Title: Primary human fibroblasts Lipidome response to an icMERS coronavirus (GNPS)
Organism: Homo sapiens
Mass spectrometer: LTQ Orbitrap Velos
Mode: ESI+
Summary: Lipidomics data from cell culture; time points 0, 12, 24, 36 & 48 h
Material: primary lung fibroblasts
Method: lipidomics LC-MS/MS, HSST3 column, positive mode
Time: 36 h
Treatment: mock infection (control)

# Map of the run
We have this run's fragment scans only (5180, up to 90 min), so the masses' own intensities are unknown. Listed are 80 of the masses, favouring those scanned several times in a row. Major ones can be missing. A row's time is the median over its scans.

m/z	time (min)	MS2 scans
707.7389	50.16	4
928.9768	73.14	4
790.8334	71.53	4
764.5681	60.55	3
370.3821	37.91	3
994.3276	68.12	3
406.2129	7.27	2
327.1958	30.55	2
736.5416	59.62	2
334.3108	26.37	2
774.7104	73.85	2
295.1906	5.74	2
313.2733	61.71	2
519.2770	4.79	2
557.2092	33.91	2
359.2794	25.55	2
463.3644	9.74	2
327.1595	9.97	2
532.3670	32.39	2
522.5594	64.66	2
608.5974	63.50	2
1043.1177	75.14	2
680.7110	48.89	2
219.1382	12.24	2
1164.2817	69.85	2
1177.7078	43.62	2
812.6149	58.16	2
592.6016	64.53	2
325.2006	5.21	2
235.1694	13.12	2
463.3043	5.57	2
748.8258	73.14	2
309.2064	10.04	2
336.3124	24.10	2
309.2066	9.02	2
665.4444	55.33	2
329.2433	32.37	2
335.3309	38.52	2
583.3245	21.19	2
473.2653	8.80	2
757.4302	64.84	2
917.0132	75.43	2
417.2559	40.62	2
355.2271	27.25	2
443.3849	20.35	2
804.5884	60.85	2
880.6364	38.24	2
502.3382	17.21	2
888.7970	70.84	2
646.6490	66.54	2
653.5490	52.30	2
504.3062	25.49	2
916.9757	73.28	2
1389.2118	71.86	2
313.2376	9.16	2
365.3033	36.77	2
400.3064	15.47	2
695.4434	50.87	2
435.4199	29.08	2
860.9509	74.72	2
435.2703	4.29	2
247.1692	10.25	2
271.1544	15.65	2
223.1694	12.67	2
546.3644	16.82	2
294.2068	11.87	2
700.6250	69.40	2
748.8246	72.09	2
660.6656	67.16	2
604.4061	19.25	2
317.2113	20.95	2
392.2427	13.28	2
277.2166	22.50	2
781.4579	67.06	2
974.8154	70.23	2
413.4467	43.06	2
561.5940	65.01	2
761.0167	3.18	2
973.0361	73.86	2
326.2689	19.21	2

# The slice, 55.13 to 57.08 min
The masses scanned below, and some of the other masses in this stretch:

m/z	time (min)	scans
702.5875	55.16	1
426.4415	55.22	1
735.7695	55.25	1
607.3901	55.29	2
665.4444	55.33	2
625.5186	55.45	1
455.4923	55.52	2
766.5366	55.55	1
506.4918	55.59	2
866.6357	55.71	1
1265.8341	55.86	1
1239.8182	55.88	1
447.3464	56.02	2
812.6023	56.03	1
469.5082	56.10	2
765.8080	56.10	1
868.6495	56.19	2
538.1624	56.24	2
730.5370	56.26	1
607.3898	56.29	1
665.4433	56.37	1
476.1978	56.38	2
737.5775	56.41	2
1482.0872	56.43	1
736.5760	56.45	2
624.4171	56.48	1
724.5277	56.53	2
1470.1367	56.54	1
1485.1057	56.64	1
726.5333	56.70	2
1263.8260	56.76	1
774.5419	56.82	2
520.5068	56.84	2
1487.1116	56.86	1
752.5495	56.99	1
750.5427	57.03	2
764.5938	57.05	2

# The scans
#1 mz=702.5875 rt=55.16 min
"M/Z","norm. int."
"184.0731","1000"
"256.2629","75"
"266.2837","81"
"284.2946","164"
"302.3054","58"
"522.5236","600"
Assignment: [M+H]+ of HexCer 34:0;O2, C40H79NO8; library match, given at the level the spectrum supports. Class: hexosylceramide.
Fragment ions: m/z 522.5236 C34H68NO2+; m/z 302.3054 C18H40NO2+; m/z 284.2946 C18H38NO+; m/z 266.2837 C18H36N+; m/z 256.2629 C16H34NO+

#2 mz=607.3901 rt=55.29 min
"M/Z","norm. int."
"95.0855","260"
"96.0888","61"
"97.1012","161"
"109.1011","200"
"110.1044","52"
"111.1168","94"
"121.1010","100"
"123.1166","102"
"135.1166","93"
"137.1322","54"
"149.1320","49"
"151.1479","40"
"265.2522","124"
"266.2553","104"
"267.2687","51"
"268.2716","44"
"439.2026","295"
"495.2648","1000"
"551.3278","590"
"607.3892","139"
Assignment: Likely formula C38H55O4P ([M+H]+, ion C38H56O4P+).
Chance of each structure for C38H55O4P [M+H]+: CC(C)(C)c1ccc(OP(=O)(Oc2ccc(C(C)(C)C)cc2C(C)(C)C)Oc2ccc(C(C)(C)C)cc2C(C)(C)C)cc1 (in silico): 0.15; (2-tert-butylphenyl) bis(2,4-ditert-butylphenyl) phosphate, CC(C)(C)c1ccc(OP(=O)(Oc2ccccc2C(C)(C)C)Oc2ccc(C(C)(C)C)cc2C(C)(C)C)c(C(C)(C)C)c1: 0.06; other: 0.79
Fragment ions: m/z 607.3892 C38H56O4P+ (precursor); m/z 551.3278 C34H48O4P+; m/z 495.2648 C30H40O4P+; m/z 439.2026 C26H32O4P+; m/z 267.2687 C18H35O+; m/z 265.2522 C18H33O+; m/z 151.1479 C11H19+; m/z 149.1320 C11H17+; m/z 137.1322 C10H17+; m/z 135.1166 C10H15+; m/z 123.1166 C9H15+; m/z 121.1010 C9H13+; m/z 111.1168 C8H15+; m/z 109.1011 C8H13+; m/z 97.1012 C7H13+; m/z 95.0855 C7H11+

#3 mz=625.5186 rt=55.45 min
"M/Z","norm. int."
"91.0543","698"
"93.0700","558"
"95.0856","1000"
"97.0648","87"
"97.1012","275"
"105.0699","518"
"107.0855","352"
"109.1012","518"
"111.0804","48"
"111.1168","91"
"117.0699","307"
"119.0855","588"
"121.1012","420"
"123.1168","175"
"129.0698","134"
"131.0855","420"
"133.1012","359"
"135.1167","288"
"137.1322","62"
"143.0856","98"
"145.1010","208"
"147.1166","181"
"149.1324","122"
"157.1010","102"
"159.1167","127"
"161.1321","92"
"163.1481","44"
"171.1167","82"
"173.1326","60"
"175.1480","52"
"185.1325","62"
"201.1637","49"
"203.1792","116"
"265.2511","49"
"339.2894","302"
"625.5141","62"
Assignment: Likely formula C41H70O5 ([M+H-H2O]+, ion C41H69O4+). Class: Glycerolipids.
Fragment ions: m/z 625.5141 C41H69O4+ (precursor); m/z 339.2894 C21H39O3+; m/z 265.2511 C18H33O+; m/z 203.1792 C15H23+; m/z 201.1637 C15H21+; m/z 185.1325 C14H17+; m/z 175.1480 C13H19+; m/z 173.1326 C13H17+; m/z 171.1167 C13H15+; m/z 163.1481 C12H19+; m/z 161.1321 C12H17+; m/z 159.1167 C12H15+; m/z 157.1010 C12H13+; m/z 149.1324 C11H17+; m/z 147.1166 C11H15+; m/z 145.1010 C11H13+; m/z 143.0856 C11H11+; m/z 137.1322 C10H17+; m/z 135.1167 C10H15+; m/z 133.1012 C10H13+; m/z 131.0855 C10H11+; m/z 129.0698 C10H9+; m/z 123.1168 C9H15+; m/z 121.1012 C9H13+; m/z 119.0855 C9H11+; m/z 117.0699 C9H9+; m/z 111.1168 C8H15+; m/z 111.0804 C7H11O+; m/z 109.1012 C8H13+; m/z 107.0855 C8H11+; m/z 105.0699 C8H9+; m/z 97.1012 C7H13+; m/z 97.0648 C6H9O+; m/z 95.0856 C7H11+; m/z 93.0700 C7H9+; m/z 91.0543 C7H7+

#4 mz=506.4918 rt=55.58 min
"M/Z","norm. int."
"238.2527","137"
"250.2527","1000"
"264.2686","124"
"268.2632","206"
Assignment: Likely formula C33H65NO3 ([M+H-H2O]+, ion C33H64NO2+). Class: Sphingolipids.
Fragment ions: m/z 268.2632 C17H34NO+; m/z 264.2686 C18H34N+; m/z 250.2527 C17H32N+; m/z 238.2527 C16H32N+

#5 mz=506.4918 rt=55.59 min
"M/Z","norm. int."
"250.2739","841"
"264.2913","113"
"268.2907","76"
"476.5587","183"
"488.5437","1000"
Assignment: Composition C33H64NO2+; not identified further. This scan alone may not settle the call. Much of the strong signal is not assigned to this ion.

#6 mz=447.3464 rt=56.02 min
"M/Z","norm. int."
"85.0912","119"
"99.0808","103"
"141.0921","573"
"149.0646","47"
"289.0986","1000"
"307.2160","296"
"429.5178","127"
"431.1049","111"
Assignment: Best ion formula, uncertain: C28H47O4+. Much of the strong signal is not assigned to this ion.

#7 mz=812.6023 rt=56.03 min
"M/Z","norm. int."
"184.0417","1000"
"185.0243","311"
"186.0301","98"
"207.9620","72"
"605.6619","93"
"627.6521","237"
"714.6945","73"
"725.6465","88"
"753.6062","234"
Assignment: Best ion formula, uncertain: C46H85NO8P+. What was isolated is the M+2 isotope of that ion.

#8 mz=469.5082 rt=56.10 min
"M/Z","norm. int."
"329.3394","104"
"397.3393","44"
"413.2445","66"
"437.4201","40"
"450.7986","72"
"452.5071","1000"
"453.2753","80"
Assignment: Best ion formula, uncertain: C30H65N2O+. This scan alone may not settle the call.

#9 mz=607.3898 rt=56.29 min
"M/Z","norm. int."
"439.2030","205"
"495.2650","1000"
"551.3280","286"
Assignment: Likely formula C38H55O4P ([M+H]+, ion C38H56O4P+). Class: Organic phosphoric acids and derivatives.
Chance of each structure for C38H55O4P [M+H]+: CC(C)(C)c1ccc(OP(=O)(Oc2ccc(C(C)(C)C)cc2C(C)(C)C)Oc2ccc(C(C)(C)C)cc2C(C)(C)C)cc1 (in silico): 0.16; (2-tert-butylphenyl) bis(2,4-ditert-butylphenyl) phosphate, CC(C)(C)c1ccc(OP(=O)(Oc2ccccc2C(C)(C)C)Oc2ccc(C(C)(C)C)cc2C(C)(C)C)c(C(C)(C)C)c1: 0.04; other: 0.80
Fragment ions: m/z 551.3280 C34H48O4P+; m/z 495.2650 C30H40O4P+; m/z 439.2030 C26H32O4P+

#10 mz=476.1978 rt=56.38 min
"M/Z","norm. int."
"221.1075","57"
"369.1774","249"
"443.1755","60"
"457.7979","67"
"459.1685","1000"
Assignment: Likely siloxane background ion. This scan alone may not settle the call.

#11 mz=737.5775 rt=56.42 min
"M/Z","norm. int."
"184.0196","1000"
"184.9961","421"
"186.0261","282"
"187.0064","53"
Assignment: Ranked ion formulas (unconfirmed): C39H82N2O8P+, score 0.10. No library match.

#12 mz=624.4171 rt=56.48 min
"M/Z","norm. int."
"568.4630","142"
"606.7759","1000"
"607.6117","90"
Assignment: Best ion formula, uncertain: C38H59NO4P+. This ion alone may not settle the call. Much of the strong signal is not assigned to this ion.

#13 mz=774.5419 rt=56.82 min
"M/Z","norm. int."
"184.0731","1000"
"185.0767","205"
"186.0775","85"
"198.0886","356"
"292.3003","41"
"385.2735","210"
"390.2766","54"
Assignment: Composition C45H77NO7P+; not identified further. Class: Glycerophospholipids.
Fragment ions: m/z 292.3003 C20H38N+; m/z 198.0886 C6H17NO4P+; m/z 184.0731 C5H15NO4P+

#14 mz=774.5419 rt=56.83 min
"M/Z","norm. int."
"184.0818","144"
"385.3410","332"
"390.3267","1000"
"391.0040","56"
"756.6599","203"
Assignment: Composition C45H77NO7P+; not identified further. Class: Glycerophospholipids. This scan alone may not settle the call.

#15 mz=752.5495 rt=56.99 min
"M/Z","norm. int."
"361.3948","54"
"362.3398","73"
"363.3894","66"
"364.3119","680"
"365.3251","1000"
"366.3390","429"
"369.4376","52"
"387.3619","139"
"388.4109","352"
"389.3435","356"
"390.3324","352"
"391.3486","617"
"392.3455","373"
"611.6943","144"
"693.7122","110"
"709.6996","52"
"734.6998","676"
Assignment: Best ion formula, uncertain: C43H77NO7P+. What was isolated is the M+2 isotope of that ion.

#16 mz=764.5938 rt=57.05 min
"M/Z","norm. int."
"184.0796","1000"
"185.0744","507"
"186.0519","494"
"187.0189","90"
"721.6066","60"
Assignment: Best ion formula, uncertain: C45H83NO6P+.

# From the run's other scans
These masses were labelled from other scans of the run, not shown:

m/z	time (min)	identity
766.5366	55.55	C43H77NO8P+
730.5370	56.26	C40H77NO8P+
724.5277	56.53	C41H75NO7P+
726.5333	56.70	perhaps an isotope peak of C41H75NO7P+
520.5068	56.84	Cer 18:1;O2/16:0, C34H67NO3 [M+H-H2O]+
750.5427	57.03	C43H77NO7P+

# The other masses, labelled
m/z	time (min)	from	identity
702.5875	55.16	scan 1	putatively HexCer 34:0;O2, C40H79NO8 [M+H]+
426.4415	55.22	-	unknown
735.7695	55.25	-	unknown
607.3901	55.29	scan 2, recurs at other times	probably C38H55O4P [M+H]+ (perhaps background, or a peak's tail)
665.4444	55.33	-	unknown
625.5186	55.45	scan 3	probably C41H70O5 [M+H-H2O]+
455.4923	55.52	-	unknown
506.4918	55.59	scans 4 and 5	probably C33H65NO3 [M+H-H2O]+
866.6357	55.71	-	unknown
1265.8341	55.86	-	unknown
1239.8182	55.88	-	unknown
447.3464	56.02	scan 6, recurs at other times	tentatively C28H47O4+ (the spectrum may be mixed) (perhaps background, or a peak's tail)
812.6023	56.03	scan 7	perhaps an isotope peak of C46H85NO8P+
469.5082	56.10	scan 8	tentatively C30H65N2O+
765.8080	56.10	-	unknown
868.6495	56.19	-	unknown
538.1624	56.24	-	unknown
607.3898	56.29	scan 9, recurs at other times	probably C38H55O4P [M+H]+ (perhaps background, or a peak's tail)
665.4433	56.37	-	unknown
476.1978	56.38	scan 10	probably a siloxane background ion
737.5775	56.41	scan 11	unknown
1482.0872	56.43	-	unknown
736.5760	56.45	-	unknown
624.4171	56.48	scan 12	tentatively C38H59NO4P+ (the spectrum may be mixed)
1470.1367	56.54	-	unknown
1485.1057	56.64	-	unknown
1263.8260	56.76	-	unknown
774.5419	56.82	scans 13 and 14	C45H77NO7P+
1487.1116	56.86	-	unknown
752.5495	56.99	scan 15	perhaps an isotope peak of C43H77NO7P+
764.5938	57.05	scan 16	tentatively C45H83NO6P+